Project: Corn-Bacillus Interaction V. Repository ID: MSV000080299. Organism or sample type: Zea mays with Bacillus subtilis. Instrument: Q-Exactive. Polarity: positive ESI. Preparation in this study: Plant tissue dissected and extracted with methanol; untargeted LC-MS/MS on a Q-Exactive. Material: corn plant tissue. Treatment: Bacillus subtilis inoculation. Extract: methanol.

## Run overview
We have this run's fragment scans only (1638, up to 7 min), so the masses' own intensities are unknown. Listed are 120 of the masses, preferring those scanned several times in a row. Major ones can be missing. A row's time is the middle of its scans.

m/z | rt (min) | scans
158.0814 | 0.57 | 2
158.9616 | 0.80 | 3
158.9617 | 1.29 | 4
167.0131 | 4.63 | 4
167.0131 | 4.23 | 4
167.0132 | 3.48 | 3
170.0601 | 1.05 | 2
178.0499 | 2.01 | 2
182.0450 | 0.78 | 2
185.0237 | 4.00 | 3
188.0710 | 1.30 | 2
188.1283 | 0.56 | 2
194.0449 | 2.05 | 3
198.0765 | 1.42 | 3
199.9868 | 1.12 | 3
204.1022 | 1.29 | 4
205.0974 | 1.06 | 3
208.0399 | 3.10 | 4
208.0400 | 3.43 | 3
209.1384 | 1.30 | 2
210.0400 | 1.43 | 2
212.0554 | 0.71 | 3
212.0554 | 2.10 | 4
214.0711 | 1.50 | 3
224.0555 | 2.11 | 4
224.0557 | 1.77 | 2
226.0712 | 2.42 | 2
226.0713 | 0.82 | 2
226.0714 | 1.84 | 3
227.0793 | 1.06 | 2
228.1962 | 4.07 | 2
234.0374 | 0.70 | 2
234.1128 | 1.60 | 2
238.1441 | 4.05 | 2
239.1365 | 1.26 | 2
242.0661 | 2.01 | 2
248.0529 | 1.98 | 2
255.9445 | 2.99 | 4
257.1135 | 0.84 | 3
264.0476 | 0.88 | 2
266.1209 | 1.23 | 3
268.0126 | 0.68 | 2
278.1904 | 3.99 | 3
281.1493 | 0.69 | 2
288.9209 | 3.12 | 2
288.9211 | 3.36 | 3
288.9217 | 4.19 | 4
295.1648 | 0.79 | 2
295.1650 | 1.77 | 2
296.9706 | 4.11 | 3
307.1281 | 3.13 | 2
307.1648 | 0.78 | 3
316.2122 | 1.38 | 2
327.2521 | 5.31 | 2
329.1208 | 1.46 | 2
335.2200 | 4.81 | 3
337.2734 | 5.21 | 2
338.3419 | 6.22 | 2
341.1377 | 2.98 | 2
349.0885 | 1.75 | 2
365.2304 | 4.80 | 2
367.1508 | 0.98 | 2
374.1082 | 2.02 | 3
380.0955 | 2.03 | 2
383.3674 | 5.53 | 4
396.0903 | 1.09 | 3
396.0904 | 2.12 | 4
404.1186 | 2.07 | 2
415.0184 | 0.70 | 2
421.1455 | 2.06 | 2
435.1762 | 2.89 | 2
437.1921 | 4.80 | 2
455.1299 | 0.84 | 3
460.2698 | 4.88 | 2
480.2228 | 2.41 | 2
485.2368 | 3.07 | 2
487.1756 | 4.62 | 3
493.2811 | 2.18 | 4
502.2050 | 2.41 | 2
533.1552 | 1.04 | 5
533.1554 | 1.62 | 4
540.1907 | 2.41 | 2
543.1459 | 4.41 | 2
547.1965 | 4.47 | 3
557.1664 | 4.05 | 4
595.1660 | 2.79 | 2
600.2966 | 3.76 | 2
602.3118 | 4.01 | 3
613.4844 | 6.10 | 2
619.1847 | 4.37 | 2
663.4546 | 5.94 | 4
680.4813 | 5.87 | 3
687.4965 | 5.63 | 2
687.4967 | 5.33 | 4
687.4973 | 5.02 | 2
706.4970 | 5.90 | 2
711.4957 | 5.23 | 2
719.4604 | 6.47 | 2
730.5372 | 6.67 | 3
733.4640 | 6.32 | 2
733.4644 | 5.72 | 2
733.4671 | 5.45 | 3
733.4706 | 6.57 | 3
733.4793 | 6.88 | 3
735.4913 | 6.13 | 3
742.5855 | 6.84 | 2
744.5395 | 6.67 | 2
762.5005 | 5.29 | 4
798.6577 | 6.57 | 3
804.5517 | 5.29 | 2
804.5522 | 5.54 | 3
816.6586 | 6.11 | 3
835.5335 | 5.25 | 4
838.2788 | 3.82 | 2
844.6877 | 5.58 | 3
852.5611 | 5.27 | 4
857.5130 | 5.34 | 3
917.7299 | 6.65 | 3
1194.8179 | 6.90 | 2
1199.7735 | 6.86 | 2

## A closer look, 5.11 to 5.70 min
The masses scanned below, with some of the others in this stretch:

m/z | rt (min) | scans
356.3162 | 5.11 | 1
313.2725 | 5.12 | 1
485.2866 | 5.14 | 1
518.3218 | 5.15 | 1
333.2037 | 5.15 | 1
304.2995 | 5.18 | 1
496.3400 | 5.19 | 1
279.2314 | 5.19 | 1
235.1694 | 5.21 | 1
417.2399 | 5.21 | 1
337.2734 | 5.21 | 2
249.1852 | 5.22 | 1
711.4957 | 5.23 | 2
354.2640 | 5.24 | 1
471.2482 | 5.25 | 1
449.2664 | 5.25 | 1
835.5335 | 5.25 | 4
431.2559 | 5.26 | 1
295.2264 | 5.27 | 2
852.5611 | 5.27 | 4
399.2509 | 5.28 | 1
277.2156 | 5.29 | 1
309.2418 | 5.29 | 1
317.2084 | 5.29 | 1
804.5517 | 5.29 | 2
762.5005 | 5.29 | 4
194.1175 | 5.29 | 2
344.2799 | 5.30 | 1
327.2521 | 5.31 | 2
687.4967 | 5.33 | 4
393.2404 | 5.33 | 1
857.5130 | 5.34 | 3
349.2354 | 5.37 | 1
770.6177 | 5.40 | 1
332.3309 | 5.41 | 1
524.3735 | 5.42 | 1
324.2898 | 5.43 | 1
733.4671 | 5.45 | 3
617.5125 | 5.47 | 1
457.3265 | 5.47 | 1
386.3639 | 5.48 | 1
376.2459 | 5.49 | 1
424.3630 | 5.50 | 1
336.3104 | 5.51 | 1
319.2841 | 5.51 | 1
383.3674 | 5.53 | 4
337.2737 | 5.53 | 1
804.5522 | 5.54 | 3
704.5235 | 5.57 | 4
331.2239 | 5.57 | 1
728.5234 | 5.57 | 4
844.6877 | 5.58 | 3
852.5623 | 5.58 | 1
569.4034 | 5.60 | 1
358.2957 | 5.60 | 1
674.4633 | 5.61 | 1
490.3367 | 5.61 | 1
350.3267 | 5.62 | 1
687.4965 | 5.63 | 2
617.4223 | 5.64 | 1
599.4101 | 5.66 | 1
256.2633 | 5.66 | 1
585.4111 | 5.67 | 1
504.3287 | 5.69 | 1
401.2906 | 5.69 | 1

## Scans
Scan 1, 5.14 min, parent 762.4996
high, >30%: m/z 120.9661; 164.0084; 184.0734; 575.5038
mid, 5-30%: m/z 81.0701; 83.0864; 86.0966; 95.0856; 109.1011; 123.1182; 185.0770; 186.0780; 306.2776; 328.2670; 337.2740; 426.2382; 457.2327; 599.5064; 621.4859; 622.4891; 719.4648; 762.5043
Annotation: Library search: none. No formula scored well. By mass alone: 109.1011 C8H13+, 95.0856 C7H11+, 86.0966 C5H12N+, 81.0701 C6H9+.

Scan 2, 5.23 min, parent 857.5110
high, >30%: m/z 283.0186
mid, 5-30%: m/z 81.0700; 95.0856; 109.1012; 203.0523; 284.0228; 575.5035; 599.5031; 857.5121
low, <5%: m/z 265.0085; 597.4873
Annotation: A weak lead: PI 34:2, C43H79O13P, [M+Na]+. A better scan would help confirm this.
Fragment ions:
  81.0700 = C6H9+
  95.0856 = C7H11+
  109.1012 = C8H13+
  203.0523 = C6H12NaO6+
  265.0085 = C6H11NaO8P+
  283.0186 = C6H13NaO9P+
  857.5121 = precursor

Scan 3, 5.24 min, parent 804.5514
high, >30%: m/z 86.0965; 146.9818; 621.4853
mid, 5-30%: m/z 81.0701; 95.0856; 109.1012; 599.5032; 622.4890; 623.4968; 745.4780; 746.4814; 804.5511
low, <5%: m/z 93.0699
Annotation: A weak lead: PC 36:4, C44H80NO8P, [M+Na]+.
Fragment ions:
  81.0701 = C6H9+
  86.0965 = C5H12N+
  93.0699 = C7H9+
  95.0856 = C7H11+
  109.1012 = C8H13+
  146.9818 = C2H5NaO4P+
  745.4780 = C41H71NaO8P+ (C3H9N lost)
  804.5511 = precursor

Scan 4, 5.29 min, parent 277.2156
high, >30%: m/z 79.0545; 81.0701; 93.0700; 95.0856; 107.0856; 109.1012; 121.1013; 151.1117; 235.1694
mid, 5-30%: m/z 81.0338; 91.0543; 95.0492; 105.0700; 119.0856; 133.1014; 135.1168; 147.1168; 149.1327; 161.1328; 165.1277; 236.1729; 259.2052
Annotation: Level 3: C18H28O2 | [M+H]+ | FA 18:4 or isomer. The chain is known only by its carbons and double bonds. Compound class: fatty acid.
Fragment ions:
  79.0545 = C6H7+
  81.0701 = C6H9+
  91.0543 = C7H7+
  93.0700 = C7H9+
  95.0856 = C7H11+
  105.0700 = C8H9+
  107.0856 = C8H11+
  109.1012 = C8H13+
  119.0856 = C9H11+
  121.1013 = C9H13+
  133.1014 = C10H13+
  135.1168 = C10H15+
  147.1168 = C11H15+
  149.1327 = C11H17+
  151.1117 = C10H15O+
  161.1328 = C12H17+
  235.1694 = C15H23O2+ (C3H6 lost)
  259.2052 = C18H27O+ (H2O lost)

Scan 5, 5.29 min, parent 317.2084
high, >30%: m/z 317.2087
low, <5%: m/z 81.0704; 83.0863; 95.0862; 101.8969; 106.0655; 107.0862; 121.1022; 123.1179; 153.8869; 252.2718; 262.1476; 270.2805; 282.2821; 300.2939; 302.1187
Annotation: Ion formula probably C18H30NaO3+. A better scan would help confirm this.

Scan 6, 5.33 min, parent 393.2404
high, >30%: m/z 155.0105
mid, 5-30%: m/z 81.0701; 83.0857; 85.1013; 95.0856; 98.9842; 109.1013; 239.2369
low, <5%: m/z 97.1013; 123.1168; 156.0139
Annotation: Ion formula C19H38O6P+; adduct and structure open. Class: Glycerophospholipids.
Fragment ions:
  81.0701 = C6H9+
  83.0857 = C6H11+
  85.1013 = C6H13+
  95.0856 = C7H11+
  97.1013 = C7H13+
  98.9842 = H4O4P+
  109.1013 = C8H13+
  123.1168 = C9H15+
  155.0105 = C3H8O5P+
  239.2369 = C16H31O+

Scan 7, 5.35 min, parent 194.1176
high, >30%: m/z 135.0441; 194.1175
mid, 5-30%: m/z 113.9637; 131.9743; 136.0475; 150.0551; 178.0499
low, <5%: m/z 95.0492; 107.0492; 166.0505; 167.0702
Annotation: Ion C11H16NO2+, likely [M+H]+ of C11H15NO2; structure open.
Fragment ions:
  95.0492 = C6H7O+ (C5H9NO lost)
  107.0492 = C7H7O+ (C4H9NO lost)
  135.0441 = C8H7O2+ (C3H9N lost)
  150.0551 = C8H8NO2+ (C3H8 lost)
  194.1175 = precursor

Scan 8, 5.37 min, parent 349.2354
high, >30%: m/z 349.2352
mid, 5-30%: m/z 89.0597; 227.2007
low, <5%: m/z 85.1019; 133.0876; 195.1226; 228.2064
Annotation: Ion C19H34NaO4+, likely [M+Na]+ of C19H34O4; structure open. This ion alone may not settle the call.
Fragment ions:
  85.1019 = C6H13+
  227.2007 = C14H27O2+
  349.2352 = precursor

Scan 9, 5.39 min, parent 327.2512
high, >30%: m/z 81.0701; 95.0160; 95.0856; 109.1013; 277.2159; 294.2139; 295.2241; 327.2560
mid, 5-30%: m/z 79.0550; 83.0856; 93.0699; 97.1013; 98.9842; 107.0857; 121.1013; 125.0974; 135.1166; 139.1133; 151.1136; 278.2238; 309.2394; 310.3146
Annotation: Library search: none. No formula scored well. Precursor loses CH4O to 295.2241. By mass alone: 135.1166 C10H15+, 121.1013 C9H13+, 109.1013 C8H13+, 107.0857 C8H11+, 97.1013 C7H13+, 95.0856 C7H11+, 93.0699 C7H9+, 83.0856 C6H11+, 81.0701 C6H9+, 79.0550 C6H7+.

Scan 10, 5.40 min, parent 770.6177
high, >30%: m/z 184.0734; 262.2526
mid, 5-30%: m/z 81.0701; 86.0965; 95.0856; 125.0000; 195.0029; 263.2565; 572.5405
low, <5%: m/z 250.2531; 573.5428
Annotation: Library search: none. No formula scored well. By mass alone: 95.0856 C7H11+, 86.0965 C5H12N+, 81.0701 C6H9+.

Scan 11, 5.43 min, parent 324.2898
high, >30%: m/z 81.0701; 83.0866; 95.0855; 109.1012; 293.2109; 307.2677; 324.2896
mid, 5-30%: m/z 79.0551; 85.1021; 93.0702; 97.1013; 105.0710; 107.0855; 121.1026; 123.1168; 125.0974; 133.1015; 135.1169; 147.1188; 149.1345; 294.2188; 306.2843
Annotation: Ion formula probably C20H38NO2+. A better scan would help confirm this.
Fragment ions:
  79.0551 = C6H7+
  81.0701 = C6H9+
  83.0866 = C6H11+
  85.1021 = C6H13+
  93.0702 = C7H9+
  95.0855 = C7H11+
  97.1013 = C7H13+
  107.0855 = C8H11+
  109.1012 = C8H13+
  123.1168 = C9H15+
  133.1015 = C10H13+
  135.1169 = C10H15+
  324.2896 = precursor

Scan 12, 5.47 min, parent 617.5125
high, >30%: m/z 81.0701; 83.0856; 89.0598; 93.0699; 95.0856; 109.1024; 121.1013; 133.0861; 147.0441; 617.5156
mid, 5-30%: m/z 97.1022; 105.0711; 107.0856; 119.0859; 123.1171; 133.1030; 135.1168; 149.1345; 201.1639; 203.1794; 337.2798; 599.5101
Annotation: Ion formula probably C39H69O5+.
Fragment ions:
  81.0701 = C6H9+
  83.0856 = C6H11+
  93.0699 = C7H9+
  95.0856 = C7H11+
  97.1022 = C7H13+
  107.0856 = C8H11+
  119.0859 = C9H11+
  121.1013 = C9H13+
  123.1171 = C9H15+
  135.1168 = C10H15+
  147.0441 = C9H7O2+
  201.1639 = C15H21+
  203.1794 = C15H23+
  617.5156 = precursor

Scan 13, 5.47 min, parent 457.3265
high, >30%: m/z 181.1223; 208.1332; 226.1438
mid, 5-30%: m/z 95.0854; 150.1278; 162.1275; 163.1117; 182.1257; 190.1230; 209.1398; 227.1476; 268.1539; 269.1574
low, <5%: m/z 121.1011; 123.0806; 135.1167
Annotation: Ion formula probably C24H45N2O6+.
Fragment ions:
  95.0854 = C7H11+
  121.1011 = C9H13+
  123.0806 = C8H11O+
  135.1167 = C10H15+
  150.1278 = C10H16N+
  162.1275 = C11H16N+
  163.1117 = C11H15O+
  181.1223 = C11H17O2+
  190.1230 = C12H16NO+
  208.1332 = C12H18NO2+
  226.1438 = C12H20NO3+
  268.1539 = C14H22NO4+

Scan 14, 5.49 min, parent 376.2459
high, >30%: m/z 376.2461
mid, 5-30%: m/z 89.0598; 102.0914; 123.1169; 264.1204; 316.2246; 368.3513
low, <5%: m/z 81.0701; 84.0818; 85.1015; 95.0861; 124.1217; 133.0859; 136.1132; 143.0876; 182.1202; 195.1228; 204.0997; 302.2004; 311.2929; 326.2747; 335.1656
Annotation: Ion C20H35NNaO4+, likely [M+Na]+ of C20H35NO4; structure open. A better scan would help confirm this.
Fragment ions:
  81.0701 = C6H9+
  84.0818 = C5H10N+
  85.1015 = C6H13+
  95.0861 = C7H11+
  102.0914 = C5H12NO+
  123.1169 = C9H15+
  204.0997 = C10H15NNaO2+
  264.1204 = C12H19NNaO4+
  316.2246 = C18H31NNaO2+ (C2H4O2 lost)
  376.2461 = precursor

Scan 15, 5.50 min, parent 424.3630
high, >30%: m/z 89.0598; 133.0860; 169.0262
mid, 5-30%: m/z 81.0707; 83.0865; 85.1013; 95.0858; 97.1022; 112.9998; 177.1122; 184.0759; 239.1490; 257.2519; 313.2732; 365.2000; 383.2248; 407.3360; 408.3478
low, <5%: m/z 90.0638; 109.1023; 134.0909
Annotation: Likely Laureth-5, CCCCCCCCCCCCOCCOCCOCCOCCOCCO or a close isomer (C22H46O6, [M+NH4]+). Class: Organooxygen compounds.
Fragment ions:
  81.0707 = C6H9+
  83.0865 = C6H11+
  85.1013 = C6H13+
  95.0858 = C7H11+
  239.1490 = C10H23O6+
  313.2732 = C19H37O3+
  407.3360 = C22H47O6+ (NH3 lost)

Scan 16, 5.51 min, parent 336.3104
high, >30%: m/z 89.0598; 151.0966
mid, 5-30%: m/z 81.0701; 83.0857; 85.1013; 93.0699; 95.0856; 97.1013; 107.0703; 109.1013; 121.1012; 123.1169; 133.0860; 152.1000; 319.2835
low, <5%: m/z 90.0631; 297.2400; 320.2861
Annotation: Likely Triethylene Glycol Monododecyl Ether, CCCCCCCCCCCCOCCOCCOCCO or a close isomer (C18H38O4, [M+NH4]+).
Fragment ions:
  81.0701 = C6H9+
  83.0857 = C6H11+
  85.1013 = C6H13+
  93.0699 = C7H9+
  95.0856 = C7H11+
  97.1013 = C7H13+
  107.0703 = C4H11O3+
  109.1013 = C8H13+
  121.1012 = C9H13+
  123.1169 = C9H15+
  151.0966 = C6H15O4+
  319.2835 = C18H39O4+ (NH3 lost)

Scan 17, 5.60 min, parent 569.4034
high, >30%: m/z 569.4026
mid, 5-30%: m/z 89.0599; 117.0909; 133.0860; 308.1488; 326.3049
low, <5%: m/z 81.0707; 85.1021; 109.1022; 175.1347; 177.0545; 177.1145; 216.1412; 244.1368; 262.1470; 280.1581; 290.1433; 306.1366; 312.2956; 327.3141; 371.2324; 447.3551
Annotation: Ion formula C30H58NaO8+; adduct and structure open. This ion alone may not settle the call.

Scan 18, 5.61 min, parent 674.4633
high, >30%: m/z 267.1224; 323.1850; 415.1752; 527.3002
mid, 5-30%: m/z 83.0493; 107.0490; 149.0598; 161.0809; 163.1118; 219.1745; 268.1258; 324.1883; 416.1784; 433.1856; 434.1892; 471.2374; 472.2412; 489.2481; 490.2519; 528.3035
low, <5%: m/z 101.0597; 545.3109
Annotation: [M+NH4]+ of C39H60O8, probably CC(C)(C)c1cc(CCC(=O)OCC(CO)(CO)COC(=O)CCc2cc(C(C)(C)C)c(O)c(C(C)(C)C)c2)cc(C(C)(C)C)c1O. Class: Benzene and substituted derivatives.
Chance of each structure for C39H60O8 [M+NH4]+:
  CC(C)(C)c1cc(CCC(=O)OCC(CO)(CO)COC(=O)CCc2cc(C(C)(C)C)c(O)c(C(C)(C)C)c2)cc(C(C)(C)C)c1O 0.76
  something else 0.24
Fragment ions:
  83.0493 = C5H7O+
  101.0597 = C5H9O2+
  107.0490 = C7H7O+ hydroxybenzyl
  149.0598 = C9H9O2+
  161.0809 = C7H13O4+
  163.1118 = C11H15O+
  219.1745 = C15H23O+ from *Cc1cc(C(C)(C)C)c(O)c(C(C)(C)C)c1
  267.1224 = C14H19O5+
  323.1850 = C18H27O5+
  433.1856 = C23H29O8+
  489.2481 = C27H37O8+
  545.3109 = C31H45O8+

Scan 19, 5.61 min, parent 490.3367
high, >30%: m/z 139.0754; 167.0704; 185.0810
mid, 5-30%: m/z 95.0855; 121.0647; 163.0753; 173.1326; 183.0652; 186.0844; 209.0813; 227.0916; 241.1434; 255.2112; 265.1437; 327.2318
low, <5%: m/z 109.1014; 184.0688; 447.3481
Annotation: Ion C25H48NO8+, likely [M+NH4]+ of C25H44O8; structure open. Class: Carboxylic acids and derivatives.
Fragment ions:
  95.0855 = C7H11+
  109.1014 = C8H13+
  121.0647 = C8H9O+
  139.0754 = C8H11O2+
  163.0753 = C10H11O2+
  167.0704 = C9H11O3+
  173.1326 = C13H17+
  183.0652 = C9H11O4+
  185.0810 = C9H13O4+
  209.0813 = C11H13O4+
  227.0916 = C11H15O5+
  241.1434 = C13H21O4+
  255.2112 = C19H27+
  265.1437 = C15H21O4+
  327.2318 = C22H31O2+

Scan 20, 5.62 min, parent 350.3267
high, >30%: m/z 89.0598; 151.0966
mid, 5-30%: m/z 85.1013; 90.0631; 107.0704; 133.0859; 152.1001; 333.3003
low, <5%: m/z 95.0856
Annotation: Tentatively 2-[2-(2-tridecoxyethoxy)ethoxy]ethanol, CCCCCCCCCCCCCOCCOCCOCCO or a related isomer (C19H40O4, [M+NH4]+). Class: Organooxygen compounds.
Fragment ions:
  85.1013 = C6H13+
  95.0856 = C7H11+
  107.0704 = C4H11O3+
  151.0966 = C6H15O4+
  333.3003 = C19H41O4+ (NH3 lost)

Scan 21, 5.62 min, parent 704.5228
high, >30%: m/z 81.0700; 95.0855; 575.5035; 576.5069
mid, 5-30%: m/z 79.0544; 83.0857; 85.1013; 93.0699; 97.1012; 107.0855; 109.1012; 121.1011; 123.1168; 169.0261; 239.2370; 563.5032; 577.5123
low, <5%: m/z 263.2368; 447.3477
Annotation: Ion C38H75NO8P+, likely [M+NH4]+ of C38H71O8P; structure open. Class: Glycerophospholipids.
Fragment ions:
  79.0544 = C6H7+
  81.0700 = C6H9+
  83.0857 = C6H11+
  85.1013 = C6H13+
  93.0699 = C7H9+
  95.0855 = C7H11+
  97.1012 = C7H13+
  107.0855 = C8H11+
  109.1012 = C8H13+
  121.1011 = C9H13+
  123.1168 = C9H15+
  169.0261 = C4H10O5P+
  239.2370 = C16H31O+
  263.2368 = C18H31O+
  563.5032 = C36H67O4+
  575.5035 = C37H67O4+

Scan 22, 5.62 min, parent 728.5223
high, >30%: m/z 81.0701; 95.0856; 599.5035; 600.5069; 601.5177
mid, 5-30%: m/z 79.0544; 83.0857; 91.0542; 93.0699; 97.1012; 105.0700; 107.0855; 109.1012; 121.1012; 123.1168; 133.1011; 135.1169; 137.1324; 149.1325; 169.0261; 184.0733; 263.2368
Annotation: Ion formula probably C40H75NO8P+.
Fragment ions:
  79.0544 = C6H7+
  81.0701 = C6H9+
  83.0857 = C6H11+
  91.0542 = C7H7+
  93.0699 = C7H9+
  95.0856 = C7H11+
  97.1012 = C7H13+
  105.0700 = C8H9+
  107.0855 = C8H11+
  109.1012 = C8H13+
  121.1012 = C9H13+
  123.1168 = C9H15+
  133.1011 = C10H13+
  135.1169 = C10H15+
  137.1324 = C10H17+
  149.1325 = C11H17+
  169.0261 = C4H10O5P+
  184.0733 = C5H15NO4P+
  263.2368 = C18H31O+
  599.5035 = C39H67O4+
  601.5177 = C39H69O4+

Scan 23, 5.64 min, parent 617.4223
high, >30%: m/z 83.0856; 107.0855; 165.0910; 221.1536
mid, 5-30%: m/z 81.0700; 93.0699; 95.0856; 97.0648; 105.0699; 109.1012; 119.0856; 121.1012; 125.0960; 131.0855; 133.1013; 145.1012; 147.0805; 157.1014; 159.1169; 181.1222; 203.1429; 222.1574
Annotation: Ion C40H57O5+, likely [M+H]+ of C40H56O5; structure open. Class: Prenol lipids.
Fragment ions:
  81.0700 = C6H9+
  83.0856 = C6H11+
  93.0699 = C7H9+
  95.0856 = C7H11+
  97.0648 = C6H9O+
  105.0699 = C8H9+
  107.0855 = C8H11+
  109.1012 = C8H13+
  119.0856 = C9H11+
  121.1012 = C9H13+
  125.0960 = C8H13O+
  131.0855 = C10H11+
  133.1013 = C10H13+
  145.1012 = C11H13+
  147.0805 = C10H11O+
  157.1014 = C12H13+
  159.1169 = C12H15+
  165.0910 = C10H13O2+
  181.1222 = C11H17O2+
  203.1429 = C14H19O+
  221.1536 = C14H21O2+

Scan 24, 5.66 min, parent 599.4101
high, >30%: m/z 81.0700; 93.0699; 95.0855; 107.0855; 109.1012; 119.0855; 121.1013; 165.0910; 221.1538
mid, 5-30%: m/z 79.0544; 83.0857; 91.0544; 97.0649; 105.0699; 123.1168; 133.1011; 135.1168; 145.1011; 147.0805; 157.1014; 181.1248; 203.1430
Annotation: Comes out with scan 23, and the two masses fit one molecule, C40H56O5, as [M+H]+ there and [M+H-H2O]+ here. So this ion is probably C40H55O4+.
Fragment ions:
  79.0544 = C6H7+
  81.0700 = C6H9+
  83.0857 = C6H11+
  91.0544 = C7H7+
  93.0699 = C7H9+
  95.0855 = C7H11+
  97.0649 = C6H9O+
  105.0699 = C8H9+
  107.0855 = C8H11+
  109.1012 = C8H13+
  119.0855 = C9H11+
  121.1013 = C9H13+
  123.1168 = C9H15+
  133.1011 = C10H13+
  135.1168 = C10H15+
  145.1011 = C11H13+
  147.0805 = C10H11O+
  157.1014 = C12H13+
  165.0910 = C10H13O2+
  203.1430 = C14H19O+
  221.1538 = C14H21O2+

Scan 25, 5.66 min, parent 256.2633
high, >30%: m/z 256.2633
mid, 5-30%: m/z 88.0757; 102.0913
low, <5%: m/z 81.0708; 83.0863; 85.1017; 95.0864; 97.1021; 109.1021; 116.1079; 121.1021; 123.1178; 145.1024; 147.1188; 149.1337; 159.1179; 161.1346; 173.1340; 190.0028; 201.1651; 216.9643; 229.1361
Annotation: Ion C16H34NO+, likely [M+H]+ of C16H33NO; structure open. Class: Fatty Acyls.
Fragment ions:
  81.0708 = C6H9+
  83.0863 = C6H11+
  85.1017 = C6H13+
  88.0757 = C4H10NO+
  95.0864 = C7H11+
  97.1021 = C7H13+
  102.0913 = C5H12NO+
  109.1021 = C8H13+
  116.1079 = C6H14NO+
  121.1021 = C9H13+
  123.1178 = C9H15+
  256.2633 = precursor

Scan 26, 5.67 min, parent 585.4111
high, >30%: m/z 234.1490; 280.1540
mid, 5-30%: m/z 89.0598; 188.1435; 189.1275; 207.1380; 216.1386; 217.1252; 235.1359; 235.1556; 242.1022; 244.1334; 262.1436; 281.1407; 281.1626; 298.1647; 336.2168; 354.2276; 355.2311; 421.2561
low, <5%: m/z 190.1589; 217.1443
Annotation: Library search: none. Formula candidates: C31H57N2O8+ 0.39. By mass alone: 89.0598 C4H9O2+.

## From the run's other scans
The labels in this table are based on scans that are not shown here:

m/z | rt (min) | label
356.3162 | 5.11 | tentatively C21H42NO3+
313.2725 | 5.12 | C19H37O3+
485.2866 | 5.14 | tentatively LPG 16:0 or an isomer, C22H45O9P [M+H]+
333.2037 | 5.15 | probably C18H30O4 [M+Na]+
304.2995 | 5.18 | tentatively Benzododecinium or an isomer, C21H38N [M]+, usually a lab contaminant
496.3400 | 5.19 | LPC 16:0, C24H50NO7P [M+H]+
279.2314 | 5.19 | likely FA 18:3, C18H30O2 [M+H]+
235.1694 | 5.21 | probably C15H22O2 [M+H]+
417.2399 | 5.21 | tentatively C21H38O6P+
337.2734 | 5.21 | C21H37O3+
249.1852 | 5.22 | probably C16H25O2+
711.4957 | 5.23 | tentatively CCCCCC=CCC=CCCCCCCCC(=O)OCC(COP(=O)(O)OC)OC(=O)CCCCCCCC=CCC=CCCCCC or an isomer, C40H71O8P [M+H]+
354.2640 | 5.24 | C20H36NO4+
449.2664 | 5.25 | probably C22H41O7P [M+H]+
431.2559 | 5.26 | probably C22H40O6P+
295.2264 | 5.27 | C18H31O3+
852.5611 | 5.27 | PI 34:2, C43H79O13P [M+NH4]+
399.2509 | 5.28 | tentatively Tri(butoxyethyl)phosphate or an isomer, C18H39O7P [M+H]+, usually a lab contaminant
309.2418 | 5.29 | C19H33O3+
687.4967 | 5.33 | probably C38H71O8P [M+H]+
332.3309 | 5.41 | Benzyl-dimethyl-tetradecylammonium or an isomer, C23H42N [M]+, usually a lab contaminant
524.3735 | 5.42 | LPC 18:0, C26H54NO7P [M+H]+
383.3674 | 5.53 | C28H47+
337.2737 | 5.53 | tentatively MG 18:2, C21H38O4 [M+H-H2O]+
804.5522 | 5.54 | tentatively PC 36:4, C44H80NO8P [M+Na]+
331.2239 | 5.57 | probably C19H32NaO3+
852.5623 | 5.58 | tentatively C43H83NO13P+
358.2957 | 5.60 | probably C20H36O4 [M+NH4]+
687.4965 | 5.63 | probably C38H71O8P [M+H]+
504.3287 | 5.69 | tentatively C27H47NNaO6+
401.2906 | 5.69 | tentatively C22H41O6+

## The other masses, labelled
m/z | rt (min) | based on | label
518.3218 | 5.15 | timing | probably [M+Na]+ of the molecule that gives 496.3400 (LPC 16:0)
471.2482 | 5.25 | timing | probably [M+Na]+ of the molecule that gives 449.2664 (C22H41O7P)
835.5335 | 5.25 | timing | probably [M+H]+ of the molecule that gives 852.5611 (PI 34:2)
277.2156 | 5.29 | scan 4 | tentatively FA 18:4 or an isomer, C18H28O2 [M+H]+
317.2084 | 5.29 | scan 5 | tentatively C18H30NaO3+
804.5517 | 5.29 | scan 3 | tentatively PC 36:4, C44H80NO8P [M+Na]+
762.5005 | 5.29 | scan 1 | unknown
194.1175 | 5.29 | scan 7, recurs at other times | probably C11H15NO2 [M+H]+ (perhaps background, or a peak's tail)
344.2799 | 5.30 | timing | probably [M+NH4]+ of the molecule that gives 349.2354 (C19H34O4)
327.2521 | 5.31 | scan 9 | unknown
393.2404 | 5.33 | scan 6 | C19H38O6P+
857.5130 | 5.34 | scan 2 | tentatively PI 34:2, C43H79O13P [M+Na]+
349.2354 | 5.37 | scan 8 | probably C19H34O4 [M+Na]+
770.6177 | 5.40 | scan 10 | unknown
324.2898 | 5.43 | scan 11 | tentatively C20H38NO2+
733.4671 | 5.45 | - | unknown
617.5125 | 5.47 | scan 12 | tentatively C39H69O5+
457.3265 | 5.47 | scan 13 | tentatively C24H45N2O6+
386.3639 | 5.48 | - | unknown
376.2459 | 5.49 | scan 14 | probably C20H35NO4 [M+Na]+
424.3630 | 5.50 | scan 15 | likely Laureth-5 or an isomer, C22H46O6 [M+NH4]+, usually a lab contaminant
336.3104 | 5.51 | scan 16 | likely Triethylene Glycol Monododecyl Ether or an isomer, C18H38O4 [M+NH4]+, usually a lab contaminant
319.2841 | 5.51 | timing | probably [M+H]+ of the molecule that gives 336.3104 (likely Triethylene Glycol Monododecyl Ether or an isomer), usually a lab contaminant
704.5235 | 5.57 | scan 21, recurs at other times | probably C38H71O8P [M+NH4]+ (perhaps background, or a peak's tail)
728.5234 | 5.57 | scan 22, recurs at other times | tentatively C40H75NO8P+ (perhaps background, or a peak's tail)
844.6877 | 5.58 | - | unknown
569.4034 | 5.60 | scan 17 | probably C30H58NaO8+
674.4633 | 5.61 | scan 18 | likely CC(C)(C)c1cc(CCC(=O)OCC(CO)(CO)COC(=O)CCc2cc(C(C)(C)C)c(O)c(C(C)(C)C)c2)cc(C(C)(C)C)c1O, C39H60O8 [M+NH4]+, usually a lab contaminant
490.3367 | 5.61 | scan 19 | probably C25H44O8 [M+NH4]+
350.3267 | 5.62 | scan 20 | tentatively 2-[2-(2-tridecoxyethoxy)ethoxy]ethanol or an isomer, C19H40O4 [M+NH4]+, usually a lab contaminant
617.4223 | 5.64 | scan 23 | probably C40H56O5 [M+H]+
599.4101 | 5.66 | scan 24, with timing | probably [M+H-H2O]+ of the molecule that gives 617.4223 (C40H56O5)
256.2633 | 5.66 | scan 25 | probably C16H33NO [M+H]+
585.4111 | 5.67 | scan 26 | unknown

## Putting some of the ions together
- At 5.19 min, 2 masses probably come from one molecule, LPC 16:0 (C24H50NO7P): 496.3400 [M+H]+ and 518.3218 [M+Na]+.
- At 5.25 min, 2 masses probably come from one molecule, C22H41O7P: 449.2664 [M+H]+ and 471.2482 [M+Na]+.
- At 5.27 min, 2 masses probably come from one molecule, PI 34:2 (C43H79O13P): 852.5611 [M+NH4]+ and 835.5335 [M+H]+.
- At 5.37 min, 2 masses probably come from one molecule, C19H34O4: 349.2354 [M+Na]+ and 344.2799 [M+NH4]+.
- At 5.51 min, 2 masses probably come from one molecule, likely Triethylene Glycol Monododecyl Ether or an isomer (C18H38O4), usually a lab contaminant: 336.3104 [M+NH4]+ and 319.2841 [M+H]+.
- At 5.64 min, 2 masses probably come from one molecule, C40H56O5: 617.4223 [M+H]+ and 599.4101 [M+H-H2O]+.